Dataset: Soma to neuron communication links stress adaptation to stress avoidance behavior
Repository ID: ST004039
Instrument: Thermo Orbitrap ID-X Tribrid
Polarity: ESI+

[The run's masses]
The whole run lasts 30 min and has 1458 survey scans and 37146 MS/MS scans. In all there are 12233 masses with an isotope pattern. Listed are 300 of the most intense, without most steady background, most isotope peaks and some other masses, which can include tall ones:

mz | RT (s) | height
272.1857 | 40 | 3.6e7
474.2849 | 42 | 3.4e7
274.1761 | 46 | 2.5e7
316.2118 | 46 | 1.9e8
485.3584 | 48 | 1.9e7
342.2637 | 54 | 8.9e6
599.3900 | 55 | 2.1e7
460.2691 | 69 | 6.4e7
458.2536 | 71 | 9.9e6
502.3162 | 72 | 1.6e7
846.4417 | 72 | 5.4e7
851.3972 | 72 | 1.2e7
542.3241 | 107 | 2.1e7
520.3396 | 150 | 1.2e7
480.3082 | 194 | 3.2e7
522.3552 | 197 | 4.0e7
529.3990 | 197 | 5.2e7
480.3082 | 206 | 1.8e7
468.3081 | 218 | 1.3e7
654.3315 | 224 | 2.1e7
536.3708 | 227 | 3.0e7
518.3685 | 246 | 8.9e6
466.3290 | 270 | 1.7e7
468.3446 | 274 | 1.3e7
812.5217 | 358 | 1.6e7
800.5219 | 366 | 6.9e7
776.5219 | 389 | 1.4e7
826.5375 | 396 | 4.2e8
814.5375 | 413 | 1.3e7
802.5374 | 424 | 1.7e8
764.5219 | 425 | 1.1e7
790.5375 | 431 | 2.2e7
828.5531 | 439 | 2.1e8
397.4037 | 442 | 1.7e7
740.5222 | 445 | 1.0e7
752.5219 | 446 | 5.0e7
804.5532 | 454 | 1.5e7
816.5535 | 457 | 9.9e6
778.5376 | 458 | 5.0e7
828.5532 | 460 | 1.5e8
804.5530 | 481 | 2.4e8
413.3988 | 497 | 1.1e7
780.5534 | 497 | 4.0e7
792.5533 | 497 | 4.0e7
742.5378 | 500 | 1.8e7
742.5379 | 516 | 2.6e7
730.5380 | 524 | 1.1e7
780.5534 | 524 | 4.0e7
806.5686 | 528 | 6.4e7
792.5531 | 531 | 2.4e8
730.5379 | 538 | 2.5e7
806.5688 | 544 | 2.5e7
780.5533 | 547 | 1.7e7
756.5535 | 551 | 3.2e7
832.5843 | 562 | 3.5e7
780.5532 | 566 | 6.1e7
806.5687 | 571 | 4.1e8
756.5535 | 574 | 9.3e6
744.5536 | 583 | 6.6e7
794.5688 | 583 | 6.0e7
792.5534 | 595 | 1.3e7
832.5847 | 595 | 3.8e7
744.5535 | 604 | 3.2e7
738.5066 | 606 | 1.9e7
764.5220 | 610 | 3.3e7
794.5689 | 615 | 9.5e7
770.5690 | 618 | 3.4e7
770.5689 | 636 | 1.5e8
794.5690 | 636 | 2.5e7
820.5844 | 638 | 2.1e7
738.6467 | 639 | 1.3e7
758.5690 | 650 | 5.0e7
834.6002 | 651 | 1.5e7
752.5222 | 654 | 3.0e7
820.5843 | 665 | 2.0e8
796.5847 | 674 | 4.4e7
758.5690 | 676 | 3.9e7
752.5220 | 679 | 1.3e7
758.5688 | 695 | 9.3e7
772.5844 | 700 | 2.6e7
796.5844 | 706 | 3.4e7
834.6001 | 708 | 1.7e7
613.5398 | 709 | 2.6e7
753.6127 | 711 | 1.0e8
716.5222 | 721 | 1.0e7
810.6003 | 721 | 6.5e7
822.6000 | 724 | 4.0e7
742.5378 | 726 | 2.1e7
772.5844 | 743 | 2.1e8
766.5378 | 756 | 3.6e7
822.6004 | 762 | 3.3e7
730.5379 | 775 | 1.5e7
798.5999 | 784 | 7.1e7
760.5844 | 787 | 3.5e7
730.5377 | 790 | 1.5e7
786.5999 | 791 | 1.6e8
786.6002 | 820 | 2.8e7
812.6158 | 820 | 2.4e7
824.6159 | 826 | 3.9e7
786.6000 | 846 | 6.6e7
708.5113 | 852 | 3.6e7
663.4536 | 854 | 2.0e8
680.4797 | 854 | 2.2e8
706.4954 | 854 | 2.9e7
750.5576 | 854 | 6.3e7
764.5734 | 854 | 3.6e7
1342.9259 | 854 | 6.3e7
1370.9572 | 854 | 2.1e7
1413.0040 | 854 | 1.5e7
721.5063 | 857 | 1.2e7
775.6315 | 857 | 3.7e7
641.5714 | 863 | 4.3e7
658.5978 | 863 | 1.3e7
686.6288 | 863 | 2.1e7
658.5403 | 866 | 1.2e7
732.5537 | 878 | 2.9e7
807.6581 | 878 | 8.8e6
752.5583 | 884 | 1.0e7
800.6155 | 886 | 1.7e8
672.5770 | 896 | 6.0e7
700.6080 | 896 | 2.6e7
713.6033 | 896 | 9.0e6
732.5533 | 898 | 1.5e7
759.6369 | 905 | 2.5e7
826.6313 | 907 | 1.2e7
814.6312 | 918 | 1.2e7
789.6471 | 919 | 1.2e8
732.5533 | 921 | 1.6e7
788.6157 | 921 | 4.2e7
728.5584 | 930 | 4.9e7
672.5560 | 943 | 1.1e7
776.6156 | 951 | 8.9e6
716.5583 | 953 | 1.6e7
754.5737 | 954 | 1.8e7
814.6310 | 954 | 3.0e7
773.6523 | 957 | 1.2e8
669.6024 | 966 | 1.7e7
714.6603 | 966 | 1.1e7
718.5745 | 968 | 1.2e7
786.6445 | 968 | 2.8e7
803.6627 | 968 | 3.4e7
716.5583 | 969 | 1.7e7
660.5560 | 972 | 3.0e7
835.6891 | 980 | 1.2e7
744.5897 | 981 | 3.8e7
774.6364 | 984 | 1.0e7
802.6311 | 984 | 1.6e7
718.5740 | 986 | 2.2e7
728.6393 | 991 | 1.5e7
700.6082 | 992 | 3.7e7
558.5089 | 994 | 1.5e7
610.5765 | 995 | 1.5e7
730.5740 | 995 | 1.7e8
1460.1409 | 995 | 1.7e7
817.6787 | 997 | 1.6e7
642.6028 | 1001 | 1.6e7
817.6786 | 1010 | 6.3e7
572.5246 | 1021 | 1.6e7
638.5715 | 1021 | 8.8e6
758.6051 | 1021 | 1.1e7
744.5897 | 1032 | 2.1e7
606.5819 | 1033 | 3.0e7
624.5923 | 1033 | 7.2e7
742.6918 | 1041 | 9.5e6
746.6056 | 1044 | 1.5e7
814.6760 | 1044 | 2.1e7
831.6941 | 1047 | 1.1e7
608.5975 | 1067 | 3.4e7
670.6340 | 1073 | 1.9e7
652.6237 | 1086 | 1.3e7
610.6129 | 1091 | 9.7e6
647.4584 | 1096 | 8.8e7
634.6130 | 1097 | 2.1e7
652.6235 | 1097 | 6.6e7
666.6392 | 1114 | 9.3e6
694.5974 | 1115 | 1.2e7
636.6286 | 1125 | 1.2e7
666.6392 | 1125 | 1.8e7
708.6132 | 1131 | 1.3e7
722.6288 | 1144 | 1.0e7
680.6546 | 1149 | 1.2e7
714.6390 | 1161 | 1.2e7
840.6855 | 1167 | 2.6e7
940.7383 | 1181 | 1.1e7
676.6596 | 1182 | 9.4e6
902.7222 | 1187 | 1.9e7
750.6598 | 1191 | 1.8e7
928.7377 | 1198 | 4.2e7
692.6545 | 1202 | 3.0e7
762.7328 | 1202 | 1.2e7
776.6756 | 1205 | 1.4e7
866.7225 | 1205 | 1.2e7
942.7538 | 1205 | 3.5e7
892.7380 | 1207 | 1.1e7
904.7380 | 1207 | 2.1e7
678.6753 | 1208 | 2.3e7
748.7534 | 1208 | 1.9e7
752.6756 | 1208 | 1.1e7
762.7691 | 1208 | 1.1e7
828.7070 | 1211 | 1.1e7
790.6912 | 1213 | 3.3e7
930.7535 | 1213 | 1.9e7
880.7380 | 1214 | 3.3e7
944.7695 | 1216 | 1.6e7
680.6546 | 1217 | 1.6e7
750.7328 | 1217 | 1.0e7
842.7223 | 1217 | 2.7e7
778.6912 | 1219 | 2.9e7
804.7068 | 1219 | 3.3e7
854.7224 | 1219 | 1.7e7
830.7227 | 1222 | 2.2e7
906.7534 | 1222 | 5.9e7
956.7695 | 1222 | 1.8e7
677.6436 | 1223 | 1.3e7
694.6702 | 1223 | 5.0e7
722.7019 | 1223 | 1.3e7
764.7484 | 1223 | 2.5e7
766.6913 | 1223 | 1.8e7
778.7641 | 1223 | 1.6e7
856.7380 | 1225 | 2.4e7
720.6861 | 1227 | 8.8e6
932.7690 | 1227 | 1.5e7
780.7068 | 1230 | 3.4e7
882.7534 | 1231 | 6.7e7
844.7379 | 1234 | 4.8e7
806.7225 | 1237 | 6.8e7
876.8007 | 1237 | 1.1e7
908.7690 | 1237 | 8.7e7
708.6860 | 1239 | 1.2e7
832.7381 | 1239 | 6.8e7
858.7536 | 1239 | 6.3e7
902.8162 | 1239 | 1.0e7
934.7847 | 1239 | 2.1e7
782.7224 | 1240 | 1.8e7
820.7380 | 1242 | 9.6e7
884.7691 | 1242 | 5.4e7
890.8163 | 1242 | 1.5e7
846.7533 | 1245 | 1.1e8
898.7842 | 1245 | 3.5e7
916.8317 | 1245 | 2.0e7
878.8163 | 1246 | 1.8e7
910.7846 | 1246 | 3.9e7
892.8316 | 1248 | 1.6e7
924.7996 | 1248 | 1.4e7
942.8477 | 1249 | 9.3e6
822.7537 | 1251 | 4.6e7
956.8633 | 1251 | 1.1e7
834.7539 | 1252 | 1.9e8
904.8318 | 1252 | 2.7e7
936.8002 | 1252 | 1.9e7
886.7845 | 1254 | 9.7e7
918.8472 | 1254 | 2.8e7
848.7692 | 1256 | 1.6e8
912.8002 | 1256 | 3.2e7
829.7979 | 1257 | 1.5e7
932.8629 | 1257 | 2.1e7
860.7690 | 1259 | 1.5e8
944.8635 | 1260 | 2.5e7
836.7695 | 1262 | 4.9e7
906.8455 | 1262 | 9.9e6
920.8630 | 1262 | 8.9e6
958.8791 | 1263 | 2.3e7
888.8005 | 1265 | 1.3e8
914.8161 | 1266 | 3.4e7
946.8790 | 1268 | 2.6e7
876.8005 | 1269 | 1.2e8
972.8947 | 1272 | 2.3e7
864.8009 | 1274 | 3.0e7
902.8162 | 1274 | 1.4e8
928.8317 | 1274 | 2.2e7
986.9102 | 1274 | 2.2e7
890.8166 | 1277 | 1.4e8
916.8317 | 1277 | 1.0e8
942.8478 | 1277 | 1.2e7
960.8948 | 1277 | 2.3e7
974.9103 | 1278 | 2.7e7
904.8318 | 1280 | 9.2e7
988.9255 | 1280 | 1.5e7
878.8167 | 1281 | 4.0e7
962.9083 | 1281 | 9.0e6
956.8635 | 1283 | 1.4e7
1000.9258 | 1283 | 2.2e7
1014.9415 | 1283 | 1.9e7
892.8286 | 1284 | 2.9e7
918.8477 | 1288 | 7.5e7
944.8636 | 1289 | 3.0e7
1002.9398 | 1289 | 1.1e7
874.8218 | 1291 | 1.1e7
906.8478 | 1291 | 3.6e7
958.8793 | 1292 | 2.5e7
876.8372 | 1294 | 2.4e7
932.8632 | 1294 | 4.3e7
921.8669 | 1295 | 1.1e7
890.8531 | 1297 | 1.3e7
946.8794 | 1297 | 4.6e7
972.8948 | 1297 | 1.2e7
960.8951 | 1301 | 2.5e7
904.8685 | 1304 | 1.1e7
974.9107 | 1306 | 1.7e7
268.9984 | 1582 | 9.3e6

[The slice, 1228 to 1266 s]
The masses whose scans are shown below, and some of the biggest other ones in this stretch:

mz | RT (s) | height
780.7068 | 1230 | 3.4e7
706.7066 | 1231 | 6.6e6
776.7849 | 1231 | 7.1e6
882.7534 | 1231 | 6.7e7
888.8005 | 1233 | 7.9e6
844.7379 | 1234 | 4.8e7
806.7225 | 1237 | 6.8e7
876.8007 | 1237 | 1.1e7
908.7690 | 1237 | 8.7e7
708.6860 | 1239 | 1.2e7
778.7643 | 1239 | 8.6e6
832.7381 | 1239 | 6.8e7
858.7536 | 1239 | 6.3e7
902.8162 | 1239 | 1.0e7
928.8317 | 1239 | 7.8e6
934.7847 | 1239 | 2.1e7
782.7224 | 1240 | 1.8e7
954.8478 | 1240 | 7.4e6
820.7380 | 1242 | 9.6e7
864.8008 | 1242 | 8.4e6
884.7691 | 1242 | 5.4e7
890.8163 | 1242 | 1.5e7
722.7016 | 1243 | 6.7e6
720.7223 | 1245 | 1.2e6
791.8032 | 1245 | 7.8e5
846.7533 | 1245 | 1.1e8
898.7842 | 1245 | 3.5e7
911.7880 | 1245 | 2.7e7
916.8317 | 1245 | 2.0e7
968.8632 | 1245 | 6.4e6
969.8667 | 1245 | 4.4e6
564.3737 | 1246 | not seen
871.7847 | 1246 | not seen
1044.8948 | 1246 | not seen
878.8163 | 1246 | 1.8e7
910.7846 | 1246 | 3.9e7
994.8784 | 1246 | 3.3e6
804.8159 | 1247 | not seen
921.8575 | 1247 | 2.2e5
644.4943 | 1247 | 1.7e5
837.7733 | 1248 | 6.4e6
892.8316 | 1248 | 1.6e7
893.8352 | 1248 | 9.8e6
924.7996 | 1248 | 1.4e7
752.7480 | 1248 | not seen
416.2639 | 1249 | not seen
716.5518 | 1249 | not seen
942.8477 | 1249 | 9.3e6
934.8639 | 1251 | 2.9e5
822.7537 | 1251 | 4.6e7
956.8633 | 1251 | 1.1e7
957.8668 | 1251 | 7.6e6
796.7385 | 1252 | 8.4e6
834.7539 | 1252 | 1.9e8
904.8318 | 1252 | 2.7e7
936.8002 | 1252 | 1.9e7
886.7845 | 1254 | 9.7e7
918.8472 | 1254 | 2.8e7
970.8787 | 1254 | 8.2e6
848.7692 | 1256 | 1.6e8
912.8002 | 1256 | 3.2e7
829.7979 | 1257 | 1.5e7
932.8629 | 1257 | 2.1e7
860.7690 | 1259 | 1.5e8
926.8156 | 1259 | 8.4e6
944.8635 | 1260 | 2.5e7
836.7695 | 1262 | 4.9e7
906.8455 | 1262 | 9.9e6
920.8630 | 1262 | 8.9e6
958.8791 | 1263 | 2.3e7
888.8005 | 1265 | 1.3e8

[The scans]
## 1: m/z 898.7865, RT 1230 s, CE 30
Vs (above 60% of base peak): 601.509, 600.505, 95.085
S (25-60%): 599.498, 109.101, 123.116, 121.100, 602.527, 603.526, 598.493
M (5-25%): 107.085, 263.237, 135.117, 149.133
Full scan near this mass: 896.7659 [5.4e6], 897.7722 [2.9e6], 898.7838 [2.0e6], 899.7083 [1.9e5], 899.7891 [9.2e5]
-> The ion is C57H104NO6+. Confidence 0.98. Class: Glycerolipids.
Peak formulas, by exact mass: 602.527 = C39H70O4+•; 598.493 = C39H66O4+•; 263.237 = C18H31O+; 149.133 = C11H17+; 135.117 = C10H15+; 123.116 = C9H15+; 121.100 = C9H13+; 109.101 = C8H13+; 107.085 = C8H11+; 95.085 = C7H11+

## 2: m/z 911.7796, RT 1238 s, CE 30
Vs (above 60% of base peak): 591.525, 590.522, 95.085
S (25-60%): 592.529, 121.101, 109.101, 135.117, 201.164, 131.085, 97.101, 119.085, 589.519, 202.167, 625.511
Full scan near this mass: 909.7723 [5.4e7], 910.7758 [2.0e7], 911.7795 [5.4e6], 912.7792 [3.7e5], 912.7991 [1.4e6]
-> The ion is C57H103N2O6+. Another ion of the same compound would help confirm this. Confidence 0.95.
Peak formulas, by exact mass: 592.529 = C37H70NO4+; 591.525 = C40H67N2O+; 589.519 = C38H69O4+; 201.164 = C15H21+; 135.117 = C10H15+; 131.085 = C10H11+; 121.101 = C9H13+; 119.085 = C9H11+; 109.101 = C8H13+; 97.101 = C7H13+; 95.085 = C7H11+

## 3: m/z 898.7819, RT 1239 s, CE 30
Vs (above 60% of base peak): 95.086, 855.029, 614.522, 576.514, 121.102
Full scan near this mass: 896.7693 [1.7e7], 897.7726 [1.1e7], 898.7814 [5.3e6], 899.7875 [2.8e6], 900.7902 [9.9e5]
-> Ion formula probably C57H104NO6+. This scan alone may not settle the call.

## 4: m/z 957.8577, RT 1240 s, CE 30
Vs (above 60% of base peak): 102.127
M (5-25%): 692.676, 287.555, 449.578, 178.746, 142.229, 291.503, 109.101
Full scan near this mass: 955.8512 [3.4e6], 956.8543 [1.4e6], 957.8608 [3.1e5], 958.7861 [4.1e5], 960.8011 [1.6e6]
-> Ion formula probably C60H113N2O6+. Another ion of the same compound would help confirm this. Confidence 0.81.
Peak formulas, by exact mass: 109.101 = C8H13+; 102.127 = C6H16N+

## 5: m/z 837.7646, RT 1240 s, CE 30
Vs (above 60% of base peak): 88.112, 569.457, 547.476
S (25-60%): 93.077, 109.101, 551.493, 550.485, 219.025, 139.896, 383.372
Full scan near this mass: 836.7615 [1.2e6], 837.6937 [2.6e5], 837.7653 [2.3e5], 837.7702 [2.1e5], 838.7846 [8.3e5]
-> The ion is C51H101N2O6+. Another ion of the same compound would help confirm this. The spectrum may be mixed.

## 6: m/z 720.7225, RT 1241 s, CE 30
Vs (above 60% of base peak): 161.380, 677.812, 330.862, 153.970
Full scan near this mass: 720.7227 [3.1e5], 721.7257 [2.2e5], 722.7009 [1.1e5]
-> Ion formula probably C47H94NO3+. This scan alone may not settle the call. Much of the strong signal is not assigned to this ion.

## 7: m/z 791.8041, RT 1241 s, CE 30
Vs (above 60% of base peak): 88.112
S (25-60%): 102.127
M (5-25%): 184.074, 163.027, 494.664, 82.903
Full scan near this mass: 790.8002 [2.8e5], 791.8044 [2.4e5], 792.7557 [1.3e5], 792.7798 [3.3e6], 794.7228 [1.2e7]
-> Small ions: 102.127 C6H16N+, 88.112 C5H14N+.

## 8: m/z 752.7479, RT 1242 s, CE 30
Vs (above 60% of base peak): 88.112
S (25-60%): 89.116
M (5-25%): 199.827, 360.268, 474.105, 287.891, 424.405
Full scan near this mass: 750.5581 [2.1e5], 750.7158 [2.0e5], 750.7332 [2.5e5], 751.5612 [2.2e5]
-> Ion formula probably C48H98NO4+. This scan alone may not settle the call.

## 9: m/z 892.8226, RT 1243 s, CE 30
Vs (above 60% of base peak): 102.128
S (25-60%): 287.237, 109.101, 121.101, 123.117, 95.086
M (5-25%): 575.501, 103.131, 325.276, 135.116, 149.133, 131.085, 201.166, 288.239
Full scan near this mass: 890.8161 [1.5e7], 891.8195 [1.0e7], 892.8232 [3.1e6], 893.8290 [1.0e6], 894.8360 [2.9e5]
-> Ion formula probably C56H108NO6+. The selected precursor is its M+2 isotope peak. Confidence 0.65.

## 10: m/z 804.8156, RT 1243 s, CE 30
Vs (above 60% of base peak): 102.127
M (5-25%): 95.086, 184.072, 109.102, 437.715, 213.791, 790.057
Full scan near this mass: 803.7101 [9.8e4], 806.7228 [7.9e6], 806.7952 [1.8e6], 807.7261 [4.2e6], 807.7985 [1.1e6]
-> Small ions: 102.127 C6H16N+, 95.086 C7H11+.

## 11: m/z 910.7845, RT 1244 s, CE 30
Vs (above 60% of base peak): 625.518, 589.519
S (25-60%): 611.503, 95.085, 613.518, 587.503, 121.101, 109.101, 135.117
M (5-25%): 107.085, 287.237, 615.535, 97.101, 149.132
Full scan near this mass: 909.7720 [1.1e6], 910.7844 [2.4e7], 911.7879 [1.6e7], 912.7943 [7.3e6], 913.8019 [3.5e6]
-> [M+NH4]+ of TG 55:6, C58H100O6 (rule-based lipid annotation).
Peak formulas, by exact mass: 625.518 = C41H69O4+; 615.535 = C40H71O4+; 613.518 = C40H69O4+; 611.503 = C40H67O4+; 589.519 = C38H69O4+; 587.503 = C38H67O4+; 287.237 = C20H31O+; 149.132 = C11H17+; 135.117 = C10H15+; 121.101 = C9H13+; 109.101 = C8H13+; 107.085 = C8H11+; 97.101 = C7H13+; 95.085 = C7H11+

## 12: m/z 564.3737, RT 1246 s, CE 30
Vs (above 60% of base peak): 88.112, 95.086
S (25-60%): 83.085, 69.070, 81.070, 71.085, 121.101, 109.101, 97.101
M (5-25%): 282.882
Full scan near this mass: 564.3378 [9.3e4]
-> Candidate ion formulas, none certain: C28H54NO10+ 0.80. Under C28H54NO10+: peaks explained: 121.101 C9H13+, 109.101 C8H13+, 97.101 C7H13+, 95.086 C7H11+, 83.085 C6H11+, 81.070 C6H9+, 71.085 C5H11+, 69.070 C5H9+.

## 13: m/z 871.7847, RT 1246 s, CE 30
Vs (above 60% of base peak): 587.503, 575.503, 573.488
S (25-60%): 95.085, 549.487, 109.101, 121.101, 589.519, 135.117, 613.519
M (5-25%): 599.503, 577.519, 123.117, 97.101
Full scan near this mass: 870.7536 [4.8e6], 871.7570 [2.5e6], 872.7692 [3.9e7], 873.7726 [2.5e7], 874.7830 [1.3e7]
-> Small ions: 135.117 C10H15+, 123.117 C9H15+, 121.101 C9H13+, 109.101 C8H13+, 97.101 C7H13+, 95.085 C7H11+.

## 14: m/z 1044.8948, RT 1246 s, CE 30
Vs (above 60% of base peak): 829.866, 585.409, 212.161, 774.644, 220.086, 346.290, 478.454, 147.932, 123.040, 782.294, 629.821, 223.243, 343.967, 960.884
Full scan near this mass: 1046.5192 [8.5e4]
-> Ion formula probably C68H118NO6+. Much of the strong signal is not assigned to this ion.

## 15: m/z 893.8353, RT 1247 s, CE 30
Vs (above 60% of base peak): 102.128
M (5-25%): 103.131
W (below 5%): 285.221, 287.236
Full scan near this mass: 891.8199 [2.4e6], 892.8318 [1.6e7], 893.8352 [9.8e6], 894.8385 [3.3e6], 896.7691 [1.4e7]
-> Ion formula probably C56H110NO6+. The selected precursor is its M+1 isotope peak. Confidence 0.86.

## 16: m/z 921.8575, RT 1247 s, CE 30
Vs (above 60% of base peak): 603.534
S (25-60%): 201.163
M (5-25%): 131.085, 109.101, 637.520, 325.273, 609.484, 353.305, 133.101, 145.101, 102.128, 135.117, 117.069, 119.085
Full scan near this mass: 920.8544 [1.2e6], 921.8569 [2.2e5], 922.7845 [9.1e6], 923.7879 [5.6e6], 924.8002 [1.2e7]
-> Ion formula probably C57H113N2O6+. Another ion of the same compound would help confirm this. Confidence 0.73.
Peak formulas, by exact mass: 353.305 = C22H41O3+; 325.273 = C20H37O3+; 201.163 = C15H21+; 145.101 = C11H13+; 135.117 = C10H15+; 133.101 = C10H13+; 131.085 = C10H11+; 119.085 = C9H11+; 117.069 = C9H9+; 109.101 = C8H13+; 102.128 = C6H16N+

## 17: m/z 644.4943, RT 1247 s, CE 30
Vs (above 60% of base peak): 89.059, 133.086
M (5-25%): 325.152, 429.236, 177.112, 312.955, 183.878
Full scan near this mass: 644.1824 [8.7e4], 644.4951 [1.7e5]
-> Tentatively CCCCCCCCCCCCOCCOCCOCCOCCOCCOCCOCCOCCOCCOCCO or a related isomer (C32H66O11, [M+NH4]+). Confidence 0.56. Class: Organooxygen compounds.
Peak formulas, by exact mass: 177.112 = C8H17O4+; 133.086 = C6H13O3+; 89.059 = C4H9O2+

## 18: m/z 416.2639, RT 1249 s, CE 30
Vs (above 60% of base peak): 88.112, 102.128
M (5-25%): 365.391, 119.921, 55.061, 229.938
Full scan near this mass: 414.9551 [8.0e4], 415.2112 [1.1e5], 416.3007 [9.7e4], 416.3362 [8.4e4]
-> Small ions: 102.128 C6H16N+, 88.112 C5H14N+. Candidate ion formulas, none certain: C21H38NO7+ 0.25.

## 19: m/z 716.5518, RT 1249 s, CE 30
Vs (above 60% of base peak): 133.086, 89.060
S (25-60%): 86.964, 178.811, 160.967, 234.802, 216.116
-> Ion formula probably C36H78NO12+. Confidence 0.69.
Peak formulas, by exact mass: 133.086 = C6H13O3+; 89.060 = C4H9O2+

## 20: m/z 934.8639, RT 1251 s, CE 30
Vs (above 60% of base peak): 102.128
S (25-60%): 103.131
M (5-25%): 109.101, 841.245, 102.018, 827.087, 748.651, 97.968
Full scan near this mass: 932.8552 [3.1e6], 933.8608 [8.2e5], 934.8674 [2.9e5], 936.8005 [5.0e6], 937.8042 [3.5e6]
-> Small ions: 109.101 C8H13+, 102.128 C6H16N+, 102.018 C3H4NO3+.

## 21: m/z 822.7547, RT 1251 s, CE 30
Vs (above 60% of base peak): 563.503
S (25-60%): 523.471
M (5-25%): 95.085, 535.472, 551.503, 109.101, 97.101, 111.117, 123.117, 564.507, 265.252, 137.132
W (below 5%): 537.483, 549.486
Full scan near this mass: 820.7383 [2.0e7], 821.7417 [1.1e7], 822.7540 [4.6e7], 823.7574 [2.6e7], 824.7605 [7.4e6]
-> triacylglycerol; TG 48:1; C51H96O6; [M+NH4]+.
Peak formulas, by exact mass: 563.503 = C36H67O4+; 551.503 = C35H67O4+; 549.486 = C35H65O4+; 535.472 = C34H63O4+; 523.471 = C33H63O4+; 265.252 = C18H33O+; 137.132 = C10H17+; 123.117 = C9H15+; 111.117 = C8H15+; 109.101 = C8H13+; 97.101 = C7H13+; 95.085 = C7H11+

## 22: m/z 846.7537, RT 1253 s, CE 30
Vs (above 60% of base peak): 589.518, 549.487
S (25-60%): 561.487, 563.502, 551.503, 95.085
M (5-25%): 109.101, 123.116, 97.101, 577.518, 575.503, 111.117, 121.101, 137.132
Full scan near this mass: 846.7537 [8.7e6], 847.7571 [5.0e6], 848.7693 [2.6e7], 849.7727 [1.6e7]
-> Level 3: TG 50:3 | C53H96O6 | [M+NH4]+. Only the total of carbons and double bonds is known.
Peak formulas, by exact mass: 589.518 = C38H69O4+; 577.518 = C37H69O4+; 575.503 = C37H67O4+; 563.502 = C36H67O4+; 561.487 = C36H65O4+; 551.503 = C35H67O4+; 549.487 = C35H65O4+; 137.132 = C10H17+; 123.116 = C9H15+; 121.101 = C9H13+; 111.117 = C8H15+; 109.101 = C8H13+; 97.101 = C7H13+; 95.085 = C7H11+

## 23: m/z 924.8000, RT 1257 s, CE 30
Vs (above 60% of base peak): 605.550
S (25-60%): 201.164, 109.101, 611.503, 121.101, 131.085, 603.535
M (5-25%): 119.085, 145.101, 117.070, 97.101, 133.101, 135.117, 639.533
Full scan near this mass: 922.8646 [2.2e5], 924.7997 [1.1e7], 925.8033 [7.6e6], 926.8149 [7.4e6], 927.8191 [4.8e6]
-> The ion is C59H106NO6+. Confidence 0.98.
Peak formulas, by exact mass: 639.533 = C42H71O4+; 611.503 = C40H67O4+; 605.550 = C39H73O4+; 603.535 = C42H69NO+•; 201.164 = C15H21+; 145.101 = C11H13+; 135.117 = C10H15+; 133.101 = C10H13+; 131.085 = C10H11+; 121.101 = C9H13+; 119.085 = C9H11+; 117.070 = C9H9+; 109.101 = C8H13+; 97.101 = C7H13+

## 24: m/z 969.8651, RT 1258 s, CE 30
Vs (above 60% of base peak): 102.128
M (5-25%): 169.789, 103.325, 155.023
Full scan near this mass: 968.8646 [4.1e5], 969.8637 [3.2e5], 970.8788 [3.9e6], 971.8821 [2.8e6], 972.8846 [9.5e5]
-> Ion formula probably C62H114NO6+. The selected precursor is its M+1 isotope peak. Confidence 0.81.

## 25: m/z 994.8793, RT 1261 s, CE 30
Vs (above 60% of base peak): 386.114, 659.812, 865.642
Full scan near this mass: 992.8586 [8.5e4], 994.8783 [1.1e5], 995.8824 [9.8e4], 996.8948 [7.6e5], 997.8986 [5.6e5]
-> Ion formula probably C64H116NO6+.

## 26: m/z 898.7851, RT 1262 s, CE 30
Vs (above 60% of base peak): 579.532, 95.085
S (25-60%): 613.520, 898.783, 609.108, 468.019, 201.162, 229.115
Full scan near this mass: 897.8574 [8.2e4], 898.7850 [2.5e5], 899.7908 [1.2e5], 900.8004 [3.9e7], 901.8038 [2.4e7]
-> Ion formula probably C57H104NO6+. Confidence 0.66.
Peak formulas, by exact mass: 898.783 = C57H104NO6+ precursor; 613.520 = C40H69O4+; 579.532 = C37H71O4+; 95.085 = C7H11+

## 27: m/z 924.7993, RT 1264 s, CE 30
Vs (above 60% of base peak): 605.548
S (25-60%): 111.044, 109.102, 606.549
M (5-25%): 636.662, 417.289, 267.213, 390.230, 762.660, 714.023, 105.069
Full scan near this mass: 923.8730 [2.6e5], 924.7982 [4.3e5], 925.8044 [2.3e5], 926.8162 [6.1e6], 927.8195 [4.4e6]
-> Ion formula probably C59H106NO6+. Confidence 0.55.
Peak formulas, by exact mass: 762.660 = C47H88NO6+; 605.548 = C39H73O4+; 111.044 = C6H7O2+; 109.102 = C8H13+; 105.069 = C8H9+

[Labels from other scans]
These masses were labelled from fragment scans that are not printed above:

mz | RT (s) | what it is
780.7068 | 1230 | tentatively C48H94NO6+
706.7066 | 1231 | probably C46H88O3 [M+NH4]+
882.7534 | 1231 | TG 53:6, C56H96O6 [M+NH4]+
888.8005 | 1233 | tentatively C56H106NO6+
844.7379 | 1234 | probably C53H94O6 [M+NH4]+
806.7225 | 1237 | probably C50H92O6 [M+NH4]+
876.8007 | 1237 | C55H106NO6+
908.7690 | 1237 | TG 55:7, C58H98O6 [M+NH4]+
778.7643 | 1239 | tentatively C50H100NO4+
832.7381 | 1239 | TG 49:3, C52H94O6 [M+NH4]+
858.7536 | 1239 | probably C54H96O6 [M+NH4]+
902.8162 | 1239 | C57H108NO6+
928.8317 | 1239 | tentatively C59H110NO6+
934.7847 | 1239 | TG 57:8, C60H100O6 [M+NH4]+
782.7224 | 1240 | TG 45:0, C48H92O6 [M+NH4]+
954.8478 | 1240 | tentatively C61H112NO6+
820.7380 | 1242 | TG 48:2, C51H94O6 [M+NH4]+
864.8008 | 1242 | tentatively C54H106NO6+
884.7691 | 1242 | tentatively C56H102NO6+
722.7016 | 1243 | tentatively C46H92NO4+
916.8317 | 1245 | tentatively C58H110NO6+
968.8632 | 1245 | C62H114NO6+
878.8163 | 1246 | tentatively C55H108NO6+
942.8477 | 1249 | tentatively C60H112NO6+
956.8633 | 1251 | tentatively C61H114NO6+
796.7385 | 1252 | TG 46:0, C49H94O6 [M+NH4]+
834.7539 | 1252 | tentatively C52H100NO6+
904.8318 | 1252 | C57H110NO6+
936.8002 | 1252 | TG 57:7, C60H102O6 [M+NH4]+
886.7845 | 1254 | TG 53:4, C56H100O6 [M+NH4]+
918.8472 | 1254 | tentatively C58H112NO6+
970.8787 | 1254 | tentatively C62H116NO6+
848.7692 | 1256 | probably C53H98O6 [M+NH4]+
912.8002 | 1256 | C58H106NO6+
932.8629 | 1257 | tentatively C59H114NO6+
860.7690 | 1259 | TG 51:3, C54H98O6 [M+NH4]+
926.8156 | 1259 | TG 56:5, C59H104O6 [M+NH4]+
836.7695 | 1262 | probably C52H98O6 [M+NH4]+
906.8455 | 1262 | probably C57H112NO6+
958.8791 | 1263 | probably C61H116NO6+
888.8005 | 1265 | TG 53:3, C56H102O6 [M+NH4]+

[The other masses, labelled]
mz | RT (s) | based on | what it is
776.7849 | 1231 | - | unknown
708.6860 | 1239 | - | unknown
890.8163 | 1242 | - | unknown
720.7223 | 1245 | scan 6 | tentatively C47H94NO3+ (the spectrum may be mixed)
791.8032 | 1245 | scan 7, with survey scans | probably an isotope peak of 790.8005
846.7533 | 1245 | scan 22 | TG 50:3, C53H96O6 [M+NH4]+
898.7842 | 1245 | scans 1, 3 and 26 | C57H104NO6+
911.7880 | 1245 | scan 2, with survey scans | probably an isotope peak of 910.7846, and not the ion that its scan alone suggests
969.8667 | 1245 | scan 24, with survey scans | probably an isotope peak of 968.8632
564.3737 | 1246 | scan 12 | unknown
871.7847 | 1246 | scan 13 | unknown
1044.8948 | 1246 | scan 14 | tentatively C68H118NO6+ (the spectrum may be mixed) (not in the survey scan, so doubtful)
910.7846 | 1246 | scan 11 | TG 55:6, C58H100O6 [M+NH4]+
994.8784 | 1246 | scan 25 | tentatively C64H116NO6+
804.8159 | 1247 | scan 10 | unknown
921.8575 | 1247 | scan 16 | tentatively C57H113N2O6+
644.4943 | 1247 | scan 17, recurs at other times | tentatively CCCCCCCCCCCCOCCOCCOCCOCCOCCOCCOCCOCCOCCOCCO or an isomer, C32H66O11 [M+NH4]+, usually a lab contaminant (perhaps background, or a peak's tail)
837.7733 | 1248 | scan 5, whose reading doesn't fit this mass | unknown
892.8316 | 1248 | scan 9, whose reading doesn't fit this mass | unknown
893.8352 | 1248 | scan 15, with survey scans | probably an isotope peak of 892.8316
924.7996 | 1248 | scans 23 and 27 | C59H106NO6+
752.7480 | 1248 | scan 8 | tentatively C48H98NO4+ (not in the survey scan, so doubtful)
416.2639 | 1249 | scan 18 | unknown
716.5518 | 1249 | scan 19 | tentatively C36H78NO12+ (not in the survey scan, so doubtful)
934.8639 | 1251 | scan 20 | unknown
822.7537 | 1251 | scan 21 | TG 48:1, C51H96O6 [M+NH4]+
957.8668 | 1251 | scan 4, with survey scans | probably an isotope peak of 956.8633, and not the ion that its scan alone suggests
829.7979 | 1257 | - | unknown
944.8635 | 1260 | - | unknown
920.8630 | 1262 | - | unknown